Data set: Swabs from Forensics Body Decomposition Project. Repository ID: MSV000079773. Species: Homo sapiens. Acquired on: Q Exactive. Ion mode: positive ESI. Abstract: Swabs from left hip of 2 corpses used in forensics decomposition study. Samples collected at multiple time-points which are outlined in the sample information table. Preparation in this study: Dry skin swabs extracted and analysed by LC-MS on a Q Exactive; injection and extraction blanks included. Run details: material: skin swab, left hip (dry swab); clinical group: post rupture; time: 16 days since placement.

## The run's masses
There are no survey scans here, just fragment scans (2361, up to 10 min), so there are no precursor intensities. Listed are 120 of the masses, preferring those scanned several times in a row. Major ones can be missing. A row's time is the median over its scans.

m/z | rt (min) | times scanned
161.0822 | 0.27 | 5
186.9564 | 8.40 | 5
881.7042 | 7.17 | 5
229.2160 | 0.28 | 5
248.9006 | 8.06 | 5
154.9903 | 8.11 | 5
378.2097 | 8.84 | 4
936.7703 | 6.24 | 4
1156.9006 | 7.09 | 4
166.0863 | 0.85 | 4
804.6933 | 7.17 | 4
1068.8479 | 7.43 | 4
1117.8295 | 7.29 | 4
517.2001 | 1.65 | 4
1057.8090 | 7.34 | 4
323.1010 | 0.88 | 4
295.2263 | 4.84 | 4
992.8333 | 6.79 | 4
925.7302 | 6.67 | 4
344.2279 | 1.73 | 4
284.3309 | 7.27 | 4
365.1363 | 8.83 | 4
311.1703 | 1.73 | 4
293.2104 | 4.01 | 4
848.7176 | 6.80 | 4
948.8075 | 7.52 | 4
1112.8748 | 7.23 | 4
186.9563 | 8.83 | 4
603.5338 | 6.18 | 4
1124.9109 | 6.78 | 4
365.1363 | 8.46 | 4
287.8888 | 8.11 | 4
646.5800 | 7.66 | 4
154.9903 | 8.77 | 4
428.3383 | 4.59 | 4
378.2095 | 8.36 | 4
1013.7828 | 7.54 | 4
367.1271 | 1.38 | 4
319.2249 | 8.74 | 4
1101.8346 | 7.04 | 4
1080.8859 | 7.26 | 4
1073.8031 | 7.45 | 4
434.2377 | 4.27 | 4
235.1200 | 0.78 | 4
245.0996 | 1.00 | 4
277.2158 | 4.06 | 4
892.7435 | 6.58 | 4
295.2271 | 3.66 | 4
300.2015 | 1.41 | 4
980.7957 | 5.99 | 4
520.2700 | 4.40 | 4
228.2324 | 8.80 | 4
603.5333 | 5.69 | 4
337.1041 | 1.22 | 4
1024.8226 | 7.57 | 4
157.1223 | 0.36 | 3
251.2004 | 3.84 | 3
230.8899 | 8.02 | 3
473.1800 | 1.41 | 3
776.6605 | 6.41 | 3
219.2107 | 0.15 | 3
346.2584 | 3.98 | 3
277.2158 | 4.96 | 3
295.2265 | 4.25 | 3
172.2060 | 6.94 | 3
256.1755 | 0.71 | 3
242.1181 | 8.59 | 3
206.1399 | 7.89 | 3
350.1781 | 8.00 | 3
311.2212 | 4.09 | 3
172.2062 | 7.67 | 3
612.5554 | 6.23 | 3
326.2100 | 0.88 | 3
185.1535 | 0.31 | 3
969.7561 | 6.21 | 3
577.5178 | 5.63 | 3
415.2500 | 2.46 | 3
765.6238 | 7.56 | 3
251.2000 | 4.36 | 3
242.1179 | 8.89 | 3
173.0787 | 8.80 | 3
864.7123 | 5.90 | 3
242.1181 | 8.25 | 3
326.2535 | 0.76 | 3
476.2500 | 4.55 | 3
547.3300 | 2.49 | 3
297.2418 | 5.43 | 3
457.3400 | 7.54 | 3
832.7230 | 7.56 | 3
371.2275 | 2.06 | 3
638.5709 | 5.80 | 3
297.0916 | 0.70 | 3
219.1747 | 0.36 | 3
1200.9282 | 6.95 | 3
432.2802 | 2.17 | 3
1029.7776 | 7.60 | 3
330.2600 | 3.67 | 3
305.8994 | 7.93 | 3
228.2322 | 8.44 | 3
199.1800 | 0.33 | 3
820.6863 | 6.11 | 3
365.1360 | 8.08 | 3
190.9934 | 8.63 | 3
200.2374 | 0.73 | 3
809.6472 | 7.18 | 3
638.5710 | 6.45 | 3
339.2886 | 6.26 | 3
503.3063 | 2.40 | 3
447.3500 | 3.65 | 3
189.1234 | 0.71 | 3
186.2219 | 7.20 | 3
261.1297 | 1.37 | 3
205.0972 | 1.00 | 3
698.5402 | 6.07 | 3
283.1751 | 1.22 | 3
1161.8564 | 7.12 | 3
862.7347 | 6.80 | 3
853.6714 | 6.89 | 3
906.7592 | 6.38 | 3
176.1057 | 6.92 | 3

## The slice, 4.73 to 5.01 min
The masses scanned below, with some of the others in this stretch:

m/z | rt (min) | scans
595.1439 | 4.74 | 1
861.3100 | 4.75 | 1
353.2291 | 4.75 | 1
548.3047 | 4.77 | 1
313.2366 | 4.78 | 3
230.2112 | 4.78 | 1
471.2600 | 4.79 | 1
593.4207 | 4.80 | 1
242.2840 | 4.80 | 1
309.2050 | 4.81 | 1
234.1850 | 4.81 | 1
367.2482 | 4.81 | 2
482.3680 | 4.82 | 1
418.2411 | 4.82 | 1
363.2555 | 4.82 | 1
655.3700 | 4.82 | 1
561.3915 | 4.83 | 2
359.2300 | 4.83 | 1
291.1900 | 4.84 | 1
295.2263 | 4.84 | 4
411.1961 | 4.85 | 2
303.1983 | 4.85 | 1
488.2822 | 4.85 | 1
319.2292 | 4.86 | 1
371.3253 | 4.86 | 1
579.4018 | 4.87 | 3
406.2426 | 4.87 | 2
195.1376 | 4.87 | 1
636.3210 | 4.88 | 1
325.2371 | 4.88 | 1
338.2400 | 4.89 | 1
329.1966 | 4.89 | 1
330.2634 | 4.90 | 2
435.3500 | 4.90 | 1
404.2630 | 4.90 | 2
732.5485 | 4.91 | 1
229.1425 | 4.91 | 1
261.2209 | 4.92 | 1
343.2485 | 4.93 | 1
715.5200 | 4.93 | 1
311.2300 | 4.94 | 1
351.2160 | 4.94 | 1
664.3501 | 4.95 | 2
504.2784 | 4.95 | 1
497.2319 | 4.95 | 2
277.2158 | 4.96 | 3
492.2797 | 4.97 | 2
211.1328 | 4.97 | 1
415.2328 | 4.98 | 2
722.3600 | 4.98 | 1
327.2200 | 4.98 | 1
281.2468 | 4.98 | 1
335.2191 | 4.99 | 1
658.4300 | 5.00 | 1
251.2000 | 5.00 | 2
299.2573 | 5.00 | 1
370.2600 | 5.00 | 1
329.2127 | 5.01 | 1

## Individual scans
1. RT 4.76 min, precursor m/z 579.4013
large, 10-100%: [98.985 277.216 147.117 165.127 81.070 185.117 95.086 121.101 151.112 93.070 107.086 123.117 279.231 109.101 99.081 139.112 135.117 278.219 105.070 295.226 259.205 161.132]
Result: Fragments with one fitting formula: 161.132 C12H17+, 147.117 C11H15+, 135.117 C10H15+, 123.117 C9H15+, 121.101 C9H13+, 109.101 C8H13+, 107.086 C8H11+, 105.070 C8H9+, 99.081 C6H11O+, 95.086 C7H11+, 93.070 C7H9+, 81.070 C6H9+. Candidate ion formulas, none certain: C30H60O8P+ 0.41. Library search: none.

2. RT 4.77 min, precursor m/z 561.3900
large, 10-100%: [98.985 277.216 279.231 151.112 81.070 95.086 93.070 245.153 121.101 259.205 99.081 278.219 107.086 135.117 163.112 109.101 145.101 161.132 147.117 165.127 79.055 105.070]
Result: Fragments with one fitting formula: 161.132 C12H17+, 147.117 C11H15+, 145.101 C11H13+, 135.117 C10H15+, 121.101 C9H13+, 109.101 C8H13+, 107.086 C8H11+, 105.070 C8H9+, 99.081 C6H11O+, 95.086 C7H11+, 93.070 C7H9+, 81.070 C6H9+, 79.055 C6H7+. Candidate ion formulas, none certain: C30H58O7P+ 0.49. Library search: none.

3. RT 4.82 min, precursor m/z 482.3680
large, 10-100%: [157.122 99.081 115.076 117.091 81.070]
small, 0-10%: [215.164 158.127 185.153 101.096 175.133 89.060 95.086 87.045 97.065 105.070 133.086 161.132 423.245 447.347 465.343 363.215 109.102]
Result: C24H52NO8+; most likely C24H48O8 as [M+NH4]+. No structure assigned. (p = 0.91).
Fragment ions: m/z 465.343 C24H49O8+ | m/z 215.164 C12H23O3+ | m/z 185.153 C11H21O2+ | m/z 175.133 C9H19O3+ | m/z 161.132 C12H17+ | m/z 157.122 C9H17O2+ | m/z 117.091 C6H13O2+ | m/z 115.076 C6H11O2+ | m/z 109.102 C8H13+ | m/z 105.070 C8H9+ | m/z 101.096 C6H13O+ | m/z 99.081 C6H11O+ | m/z 97.065 C6H9O+ | m/z 95.086 C7H11+ | m/z 89.060 C4H9O2+ | m/z 87.045 C4H7O2+ | m/z 81.070 C6H9+

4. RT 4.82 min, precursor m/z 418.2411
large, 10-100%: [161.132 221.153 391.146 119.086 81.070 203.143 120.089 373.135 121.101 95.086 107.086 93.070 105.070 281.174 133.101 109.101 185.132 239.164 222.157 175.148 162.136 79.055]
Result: C20H36NO8+; most likely C20H32O8 as [M+NH4]+. No structure assigned. (p = 0.94).
Fragment ions: m/z 281.174 C16H25O4+ | m/z 239.164 C14H23O3+ | m/z 221.153 C14H21O2+ | m/z 203.143 C14H19O+ | m/z 185.132 C14H17+ | m/z 175.148 C13H19+ | m/z 161.132 C12H17+ | m/z 121.101 C9H13+ | m/z 119.086 C9H11+ | m/z 109.101 C8H13+ | m/z 107.086 C8H11+ | m/z 105.070 C8H9+ | m/z 95.086 C7H11+ | m/z 93.070 C7H9+ | m/z 81.070 C6H9+ | m/z 79.055 C6H7+

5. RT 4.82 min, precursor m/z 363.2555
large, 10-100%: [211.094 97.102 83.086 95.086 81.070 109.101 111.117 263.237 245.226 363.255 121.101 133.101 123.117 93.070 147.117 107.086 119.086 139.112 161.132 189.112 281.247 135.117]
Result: Tentative composition C22H35O4+. (p = 0.80).
Fragment ions: m/z 363.255 C22H35O4+ (precursor) | m/z 281.247 C18H33O2+ | m/z 263.237 C18H31O+ | m/z 245.226 C18H29+ | m/z 189.112 C9H17O4+ | m/z 161.132 C12H17+ | m/z 147.117 C11H15+ | m/z 139.112 C9H15O+ | m/z 135.117 C10H15+ | m/z 123.117 C9H15+ | m/z 121.101 C9H13+ | m/z 119.086 C9H11+ | m/z 111.117 C8H15+ | m/z 109.101 C8H13+ | m/z 107.086 C8H11+ | m/z 97.102 C7H13+ | m/z 95.086 C7H11+ | m/z 93.070 C7H9+ | m/z 83.086 C6H11+ | m/z 81.070 C6H9+

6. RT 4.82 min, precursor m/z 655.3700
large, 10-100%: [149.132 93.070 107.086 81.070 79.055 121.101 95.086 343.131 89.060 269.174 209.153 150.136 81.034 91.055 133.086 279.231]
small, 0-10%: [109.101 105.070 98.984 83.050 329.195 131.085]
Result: Fragments with one fitting formula: 149.132 C11H17+, 131.085 C10H11+, 121.101 C9H13+, 109.101 C8H13+, 107.086 C8H11+, 105.070 C8H9+, 95.086 C7H11+, 93.070 C7H9+, 91.055 C7H7+, 89.060 C4H9O2+, 83.050 C5H7O+, 81.070 C6H9+, 81.034 C5H5O+, 79.055 C6H7+. No formula scored well. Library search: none.

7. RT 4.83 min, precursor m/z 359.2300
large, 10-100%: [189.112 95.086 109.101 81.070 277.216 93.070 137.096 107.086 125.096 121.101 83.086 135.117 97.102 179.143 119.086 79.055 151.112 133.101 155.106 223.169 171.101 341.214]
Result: Fragments with one fitting formula: 135.117 C10H15+, 121.101 C9H13+, 119.086 C9H11+, 109.101 C8H13+, 107.086 C8H11+, 97.102 C7H13+, 95.086 C7H11+, 93.070 C7H9+, 83.086 C6H11+, 81.070 C6H9+, 79.055 C6H7+. No formula scored well. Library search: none.

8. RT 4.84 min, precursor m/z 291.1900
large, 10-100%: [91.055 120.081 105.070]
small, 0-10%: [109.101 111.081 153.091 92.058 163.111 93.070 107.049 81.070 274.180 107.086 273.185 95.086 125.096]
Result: Fragments with one fitting formula: 120.081 C8H10N+, 109.101 C8H13+, 105.070 C8H9+, 91.055 C7H7+. Candidate ion formulas, none certain: C13H27N2O5+ 0.17. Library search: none.

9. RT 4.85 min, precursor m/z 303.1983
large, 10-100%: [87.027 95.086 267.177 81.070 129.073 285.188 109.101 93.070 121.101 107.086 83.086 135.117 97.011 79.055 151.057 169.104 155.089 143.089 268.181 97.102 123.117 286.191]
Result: The ion is best explained as C16H31O3S+.
Fragment ions: m/z 285.188 C16H29O2S+ | m/z 267.177 C16H27OS+ | m/z 169.104 C10H17S+ | m/z 155.089 C9H15S+ | m/z 151.057 C9H11S+ | m/z 143.089 C8H15S+ | m/z 135.117 C10H15+ | m/z 129.073 C7H13S+ | m/z 123.117 C9H15+ | m/z 121.101 C9H13+ | m/z 109.101 C8H13+ | m/z 107.086 C8H11+ | m/z 97.102 C7H13+ | m/z 97.011 C5H5S+ | m/z 95.086 C7H11+ | m/z 93.070 C7H9+ | m/z 87.027 C4H7S+ | m/z 83.086 C6H11+ | m/z 81.070 C6H9+ | m/z 79.055 C6H7+

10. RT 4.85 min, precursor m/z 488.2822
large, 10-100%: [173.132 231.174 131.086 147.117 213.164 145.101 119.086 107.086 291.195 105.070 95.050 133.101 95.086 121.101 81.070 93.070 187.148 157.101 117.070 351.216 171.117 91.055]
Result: C24H42NO9+; most likely C24H38O9 as [M+NH4]+. No structure assigned. This scan alone may not settle the call. (p = 0.76).
Fragment ions: m/z 351.216 C20H31O5+ | m/z 291.195 C18H27O3+ | m/z 231.174 C16H23O+ | m/z 213.164 C16H21+ | m/z 187.148 C14H19+ | m/z 173.132 C13H17+ | m/z 171.117 C13H15+ | m/z 157.101 C12H13+ | m/z 147.117 C11H15+ | m/z 145.101 C11H13+ | m/z 131.086 C10H11+ | m/z 121.101 C9H13+ | m/z 119.086 C9H11+ | m/z 117.070 C9H9+ | m/z 107.086 C8H11+ | m/z 105.070 C8H9+ | m/z 95.086 C7H11+ | m/z 95.050 C6H7O+ | m/z 93.070 C7H9+ | m/z 91.055 C7H7+ | m/z 81.070 C6H9+

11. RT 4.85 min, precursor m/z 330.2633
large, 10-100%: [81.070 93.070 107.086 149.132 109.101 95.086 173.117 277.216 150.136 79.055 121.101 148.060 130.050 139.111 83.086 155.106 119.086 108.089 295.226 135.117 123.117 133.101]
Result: Ion formula C18H36NO4+; adduct and structure open. (p = 1.00).
Fragment ions: m/z 295.226 C18H31O3+ | m/z 277.216 C18H29O2+ | m/z 173.117 C9H17O3+ | m/z 155.106 C9H15O2+ | m/z 149.132 C11H17+ | m/z 139.111 C9H15O+ | m/z 135.117 C10H15+ | m/z 123.117 C9H15+ | m/z 121.101 C9H13+ | m/z 119.086 C9H11+ | m/z 109.101 C8H13+ | m/z 107.086 C8H11+ | m/z 95.086 C7H11+ | m/z 93.070 C7H9+ | m/z 83.086 C6H11+ | m/z 81.070 C6H9+ | m/z 79.055 C6H7+

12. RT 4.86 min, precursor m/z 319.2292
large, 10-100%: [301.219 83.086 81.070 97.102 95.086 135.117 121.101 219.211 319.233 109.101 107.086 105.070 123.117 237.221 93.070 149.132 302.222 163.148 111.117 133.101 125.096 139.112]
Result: The ion is best explained as C17H35O3S+.
Fragment ions: m/z 319.233 C17H35O3S+ (precursor) | m/z 301.219 C17H33O2S+ | m/z 237.221 C16H29O+ | m/z 219.211 C16H27+ | m/z 163.148 C12H19+ | m/z 149.132 C11H17+ | m/z 139.112 C9H15O+ | m/z 135.117 C10H15+ | m/z 125.096 C8H13O+ | m/z 123.117 C9H15+ | m/z 121.101 C9H13+ | m/z 111.117 C8H15+ | m/z 109.101 C8H13+ | m/z 107.086 C8H11+ | m/z 105.070 C8H9+ | m/z 97.102 C7H13+ | m/z 95.086 C7H11+ | m/z 93.070 C7H9+ | m/z 83.086 C6H11+ | m/z 81.070 C6H9+

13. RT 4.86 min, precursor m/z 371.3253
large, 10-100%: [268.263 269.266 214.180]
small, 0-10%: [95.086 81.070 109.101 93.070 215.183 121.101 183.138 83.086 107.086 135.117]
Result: Ion formula C21H43N2O3+; adduct and structure open. (p = 1.00).
Fragment ions: m/z 268.263 C17H34NO+ | m/z 214.180 C12H24NO2+ | m/z 183.138 C11H19O2+ | m/z 121.101 C9H13+ | m/z 109.101 C8H13+ | m/z 95.086 C7H11+ | m/z 93.070 C7H9+ | m/z 81.070 C6H9+

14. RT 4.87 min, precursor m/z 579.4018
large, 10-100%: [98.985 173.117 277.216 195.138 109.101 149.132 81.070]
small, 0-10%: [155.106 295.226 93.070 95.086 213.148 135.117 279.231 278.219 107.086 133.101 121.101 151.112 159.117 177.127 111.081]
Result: Fragments with one fitting formula: 159.117 C12H15+, 149.132 C11H17+, 135.117 C10H15+, 121.101 C9H13+, 109.101 C8H13+, 107.086 C8H11+, 95.086 C7H11+, 93.070 C7H9+, 81.070 C6H9+. Candidate ion formulas, none certain: C30H60O8P+ 0.42. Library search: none.

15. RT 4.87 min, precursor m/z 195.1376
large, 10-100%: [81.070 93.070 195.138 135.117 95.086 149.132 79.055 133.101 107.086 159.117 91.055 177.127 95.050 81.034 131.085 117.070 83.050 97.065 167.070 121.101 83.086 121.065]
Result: Ion formula C12H19O2+; adduct and structure open. (p = 1.00).
Fragment ions: m/z 195.138 C12H19O2+ (precursor) | m/z 177.127 C12H17O+ | m/z 159.117 C12H15+ | m/z 149.132 C11H17+ | m/z 135.117 C10H15+ | m/z 131.085 C10H11+ | m/z 121.101 C9H13+ | m/z 121.065 C8H9O+ | m/z 117.070 C9H9+ | m/z 107.086 C8H11+ | m/z 97.065 C6H9O+ | m/z 95.086 C7H11+ | m/z 95.050 C6H7O+ | m/z 93.070 C7H9+ | m/z 91.055 C7H7+ | m/z 83.086 C6H11+ | m/z 83.050 C5H7O+ | m/z 81.070 C6H9+ | m/z 81.034 C5H5O+ | m/z 79.055 C6H7+

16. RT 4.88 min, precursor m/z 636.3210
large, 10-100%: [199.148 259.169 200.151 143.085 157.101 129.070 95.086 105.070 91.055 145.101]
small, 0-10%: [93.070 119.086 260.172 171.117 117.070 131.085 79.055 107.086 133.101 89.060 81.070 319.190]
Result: Fragments with one fitting formula: 171.117 C13H15+, 157.101 C12H13+, 145.101 C11H13+, 143.085 C11H11+, 131.085 C10H11+, 129.070 C10H9+, 119.086 C9H11+, 117.070 C9H9+, 107.086 C8H11+, 105.070 C8H9+, 95.086 C7H11+, 93.070 C7H9+, 91.055 C7H7+, 89.060 C4H9O2+, 81.070 C6H9+, 79.055 C6H7+. No formula scored well. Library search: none.

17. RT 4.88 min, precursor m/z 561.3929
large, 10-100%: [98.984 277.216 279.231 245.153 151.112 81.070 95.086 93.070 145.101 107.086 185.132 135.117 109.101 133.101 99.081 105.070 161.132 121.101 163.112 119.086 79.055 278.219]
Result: Fragments with one fitting formula: 161.132 C12H17+, 145.101 C11H13+, 135.117 C10H15+, 121.101 C9H13+, 119.086 C9H11+, 109.101 C8H13+, 107.086 C8H11+, 105.070 C8H9+, 99.081 C6H11O+, 95.086 C7H11+, 93.070 C7H9+, 81.070 C6H9+, 79.055 C6H7+. Candidate ion formulas, none certain: C30H58O7P+ 0.10. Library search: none.

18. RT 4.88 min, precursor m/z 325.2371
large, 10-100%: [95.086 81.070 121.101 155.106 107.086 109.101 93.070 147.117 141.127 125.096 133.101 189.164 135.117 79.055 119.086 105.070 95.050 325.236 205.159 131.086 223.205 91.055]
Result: Ion formula C19H33O4+; adduct and structure open. (p = 0.99).
Fragment ions: m/z 325.236 C19H33O4+ (precursor) | m/z 223.205 C15H27O+ | m/z 205.159 C14H21O+ | m/z 189.164 C14H21+ | m/z 155.106 C9H15O2+ | m/z 147.117 C11H15+ | m/z 141.127 C9H17O+ | m/z 135.117 C10H15+ | m/z 131.086 C10H11+ | m/z 125.096 C8H13O+ | m/z 121.101 C9H13+ | m/z 119.086 C9H11+ | m/z 109.101 C8H13+ | m/z 107.086 C8H11+ | m/z 105.070 C8H9+ | m/z 95.086 C7H11+ | m/z 95.050 C6H7O+ | m/z 93.070 C7H9+ | m/z 91.055 C7H7+ | m/z 81.070 C6H9+ | m/z 79.055 C6H7+

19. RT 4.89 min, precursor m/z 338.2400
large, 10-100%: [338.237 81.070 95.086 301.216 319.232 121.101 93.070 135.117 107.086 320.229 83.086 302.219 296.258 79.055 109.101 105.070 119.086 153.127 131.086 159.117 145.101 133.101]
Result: Mass differences fit 2 H2O to 302.219. Fragments with one fitting formula: 135.117 C10H15+, 131.086 C10H11+, 121.101 C9H13+, 119.086 C9H11+, 109.101 C8H13+, 107.086 C8H11+, 105.070 C8H9+, 95.086 C7H11+, 93.070 C7H9+, 83.086 C6H11+, 81.070 C6H9+, 79.055 C6H7+. No formula scored well. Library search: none.

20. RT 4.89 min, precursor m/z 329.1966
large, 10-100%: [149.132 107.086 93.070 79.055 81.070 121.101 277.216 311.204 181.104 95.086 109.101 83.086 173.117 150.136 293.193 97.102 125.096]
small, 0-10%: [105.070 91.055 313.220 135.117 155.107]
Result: C17H29O6+; most likely C17H28O6 as [M+H]+. No structure assigned. (p = 0.91).
Fragment ions: m/z 173.117 C9H17O3+ | m/z 155.107 C9H15O2+ | m/z 149.132 C11H17+ | m/z 135.117 C10H15+ | m/z 125.096 C8H13O+ | m/z 121.101 C9H13+ | m/z 109.101 C8H13+ | m/z 107.086 C8H11+ | m/z 105.070 C8H9+ | m/z 97.102 C7H13+ | m/z 95.086 C7H11+ | m/z 93.070 C7H9+ | m/z 91.055 C7H7+ | m/z 83.086 C6H11+ | m/z 81.070 C6H9+ | m/z 79.055 C6H7+

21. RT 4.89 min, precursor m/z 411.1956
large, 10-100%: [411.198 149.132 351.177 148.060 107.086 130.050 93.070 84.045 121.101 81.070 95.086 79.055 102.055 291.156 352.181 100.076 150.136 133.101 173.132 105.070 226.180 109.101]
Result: C19H32NaO8+; most likely C19H32O8 as [M+Na]+. No structure assigned. This scan alone may not settle the call. (p = 0.70).
Fragment ions: m/z 411.198 C19H32NaO8+ (precursor) | m/z 351.177 C17H28NaO6+ | m/z 291.156 C15H24NaO4+ | m/z 173.132 C13H17+ | m/z 149.132 C11H17+ | m/z 121.101 C9H13+ | m/z 109.101 C8H13+ | m/z 107.086 C8H11+ | m/z 105.070 C8H9+ | m/z 95.086 C7H11+ | m/z 93.070 C7H9+ | m/z 81.070 C6H9+ | m/z 79.055 C6H7+

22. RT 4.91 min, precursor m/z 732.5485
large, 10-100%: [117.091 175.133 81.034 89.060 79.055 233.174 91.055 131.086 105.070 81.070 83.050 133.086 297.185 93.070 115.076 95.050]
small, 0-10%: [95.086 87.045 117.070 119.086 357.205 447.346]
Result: Tentatively PPG (12), CC(O)COC(C)COC(C)COC(C)COC(C)COC(C)COC(C)COC(C)COC(C)COC(C)COC(C)COC(C)CO (C36H74O13, [M+NH4]+). This scan alone may not settle the call. (p = 0.61).
Fragment ions: m/z 357.205 C22H29O4+ | m/z 297.185 C20H25O2+ | m/z 233.174 C12H25O4+ | m/z 175.133 C9H19O3+ | m/z 131.086 C10H11+ | m/z 119.086 C9H11+ | m/z 117.091 C6H13O2+ | m/z 117.070 C9H9+ | m/z 115.076 C6H11O2+ | m/z 105.070 C8H9+ | m/z 95.086 C7H11+ | m/z 95.050 C6H7O+ | m/z 93.070 C7H9+ | m/z 91.055 C7H7+ | m/z 89.060 C4H9O2+ | m/z 87.045 C4H7O2+ | m/z 83.050 C5H7O+ | m/z 81.070 C6H9+ | m/z 81.034 C5H5O+ | m/z 79.055 C6H7+
Ranked candidates for C36H74O13 [M+NH4]+: PPG (12), CC(O)COC(C)COC(C)COC(C)COC(C)COC(C)COC(C)COC(C)COC(C)COC(C)COC(C)COC(C)CO, p=61% | OCCCOCCCOCCCOCCCOCCCOCCCOCCCOCCCOCCCOCCCOCCCOCCCO, p=4% | something else, p=35%

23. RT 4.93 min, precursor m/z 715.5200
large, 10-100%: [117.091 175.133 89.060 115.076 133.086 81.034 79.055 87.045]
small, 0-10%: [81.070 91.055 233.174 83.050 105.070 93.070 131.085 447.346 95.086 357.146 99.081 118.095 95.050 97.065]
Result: Comes out with scan 22, and together they fit one molecule, C36H74O13, as [M+NH4]+ there and [M+H]+ here. Tentatively PPG (12), CC(O)COC(C)COC(C)COC(C)COC(C)COC(C)COC(C)COC(C)COC(C)COC(C)COC(C)COC(C)CO (C36H74O13, [M+H]+). This scan alone may not settle the call. (p = 0.62).
Fragment ions: m/z 233.174 C12H25O4+ | m/z 175.133 C9H19O3+ | m/z 131.085 C10H11+ | m/z 117.091 C6H13O2+ | m/z 115.076 C6H11O2+ | m/z 105.070 C8H9+ | m/z 99.081 C6H11O+ | m/z 97.065 C6H9O+ | m/z 95.086 C7H11+ | m/z 95.050 C6H7O+ | m/z 93.070 C7H9+ | m/z 91.055 C7H7+ | m/z 89.060 C4H9O2+ | m/z 87.045 C4H7O2+ | m/z 83.050 C5H7O+ | m/z 81.070 C6H9+ | m/z 81.034 C5H5O+ | m/z 79.055 C6H7+
Ranked candidates for C36H74O13 [M+H]+: PPG (12), CC(O)COC(C)COC(C)COC(C)COC(C)COC(C)COC(C)COC(C)COC(C)COC(C)COC(C)COC(C)CO, p=62% | something else, p=38%

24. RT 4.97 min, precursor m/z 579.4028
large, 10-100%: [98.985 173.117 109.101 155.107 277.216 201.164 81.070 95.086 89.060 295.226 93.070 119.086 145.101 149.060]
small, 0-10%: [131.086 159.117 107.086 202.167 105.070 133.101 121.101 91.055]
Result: Fragments with one fitting formula: 159.117 C12H15+, 145.101 C11H13+, 131.086 C10H11+, 121.101 C9H13+, 119.086 C9H11+, 109.101 C8H13+, 107.086 C8H11+, 105.070 C8H9+, 95.086 C7H11+, 93.070 C7H9+, 91.055 C7H7+, 89.060 C4H9O2+, 81.070 C6H9+. Candidate ion formulas, none certain: C30H60O8P+ 0.25. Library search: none.

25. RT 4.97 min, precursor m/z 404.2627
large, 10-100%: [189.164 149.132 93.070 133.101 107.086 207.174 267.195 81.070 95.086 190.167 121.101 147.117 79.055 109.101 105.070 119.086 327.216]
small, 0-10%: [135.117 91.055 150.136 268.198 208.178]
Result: C20H38NO7+; most likely C20H34O7 as [M+NH4]+. No structure assigned. (p = 0.98).
Fragment ions: m/z 327.216 C18H31O5+ | m/z 267.195 C16H27O3+ | m/z 207.174 C14H23O+ | m/z 189.164 C14H21+ | m/z 149.132 C11H17+ | m/z 147.117 C11H15+ | m/z 135.117 C10H15+ | m/z 121.101 C9H13+ | m/z 119.086 C9H11+ | m/z 109.101 C8H13+ | m/z 107.086 C8H11+ | m/z 105.070 C8H9+ | m/z 95.086 C7H11+ | m/z 93.070 C7H9+ | m/z 91.055 C7H7+ | m/z 81.070 C6H9+ | m/z 79.055 C6H7+

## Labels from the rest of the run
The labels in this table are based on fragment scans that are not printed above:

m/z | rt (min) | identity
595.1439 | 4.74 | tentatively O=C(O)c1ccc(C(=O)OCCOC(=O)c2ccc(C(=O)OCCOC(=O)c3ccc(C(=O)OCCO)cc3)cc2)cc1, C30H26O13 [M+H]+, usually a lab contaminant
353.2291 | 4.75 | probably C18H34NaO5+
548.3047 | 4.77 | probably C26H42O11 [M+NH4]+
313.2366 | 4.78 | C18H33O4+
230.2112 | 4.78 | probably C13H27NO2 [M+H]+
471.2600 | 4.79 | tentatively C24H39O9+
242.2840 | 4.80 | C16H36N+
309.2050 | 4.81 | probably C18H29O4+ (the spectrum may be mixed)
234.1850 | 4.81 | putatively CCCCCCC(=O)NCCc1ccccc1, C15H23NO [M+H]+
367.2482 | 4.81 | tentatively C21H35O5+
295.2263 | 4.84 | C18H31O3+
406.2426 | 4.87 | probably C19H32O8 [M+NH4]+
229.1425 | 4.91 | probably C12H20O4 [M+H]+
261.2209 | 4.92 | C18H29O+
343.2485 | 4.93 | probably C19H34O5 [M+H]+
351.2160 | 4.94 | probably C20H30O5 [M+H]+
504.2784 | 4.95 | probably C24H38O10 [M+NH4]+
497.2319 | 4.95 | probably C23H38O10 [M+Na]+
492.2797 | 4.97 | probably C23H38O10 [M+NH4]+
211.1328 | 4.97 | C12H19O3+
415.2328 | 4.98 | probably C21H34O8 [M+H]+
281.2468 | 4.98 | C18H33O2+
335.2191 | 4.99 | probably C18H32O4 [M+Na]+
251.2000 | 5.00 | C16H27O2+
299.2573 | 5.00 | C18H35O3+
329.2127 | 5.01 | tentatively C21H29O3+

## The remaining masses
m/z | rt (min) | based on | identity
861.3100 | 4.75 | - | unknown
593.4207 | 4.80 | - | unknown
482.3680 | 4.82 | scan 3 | probably C24H48O8 [M+NH4]+
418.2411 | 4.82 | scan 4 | probably C20H32O8 [M+NH4]+
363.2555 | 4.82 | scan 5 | tentatively C22H35O4+
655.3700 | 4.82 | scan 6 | unknown
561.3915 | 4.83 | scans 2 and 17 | unknown
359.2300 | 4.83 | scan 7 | unknown
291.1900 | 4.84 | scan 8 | unknown
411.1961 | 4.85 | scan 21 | probably C19H32O8 [M+Na]+
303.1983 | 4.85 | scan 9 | C16H31O3S+
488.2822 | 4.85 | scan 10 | probably C24H38O9 [M+NH4]+
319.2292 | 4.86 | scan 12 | C17H35O3S+
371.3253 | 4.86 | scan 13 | C21H43N2O3+
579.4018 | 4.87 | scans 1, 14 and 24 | unknown
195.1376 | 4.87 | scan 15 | C12H19O2+
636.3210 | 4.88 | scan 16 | unknown
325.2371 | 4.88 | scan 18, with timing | probably [M+H-H2O]+ of the molecule that gives 343.2485 (C19H34O5)
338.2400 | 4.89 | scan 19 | unknown
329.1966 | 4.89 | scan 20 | probably C17H28O6 [M+H]+
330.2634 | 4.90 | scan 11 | C18H36NO4+
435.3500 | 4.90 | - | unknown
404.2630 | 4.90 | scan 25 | probably C20H34O7 [M+NH4]+
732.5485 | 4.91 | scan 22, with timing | probably [M+NH4]+ of the molecule that gives 715.5200 (tentatively PPG (12)), usually a lab contaminant
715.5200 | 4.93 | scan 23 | tentatively PPG (12), C36H74O13 [M+H]+, usually a lab contaminant
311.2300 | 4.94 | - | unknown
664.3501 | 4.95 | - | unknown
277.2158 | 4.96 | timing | probably [M+H-2H2O]+ of the molecule that gives 335.2191 (C18H32O4)
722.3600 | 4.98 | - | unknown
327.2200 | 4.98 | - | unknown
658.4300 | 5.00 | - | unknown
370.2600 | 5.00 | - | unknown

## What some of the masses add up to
- At 4.93 min, 2 masses probably come from one molecule, C19H34O5: 343.2485 [M+H]+ and 325.2371 [M+H-H2O]+.
- At 4.93 min, 2 masses probably come from one molecule, tentatively PPG (12) (C36H74O13), usually a lab contaminant: 715.5200 [M+H]+ and 732.5485 [M+NH4]+.
- At 4.99 min, 2 masses probably come from one molecule, C18H32O4: 335.2191 [M+Na]+ and 277.2158 [M+H-2H2O]+.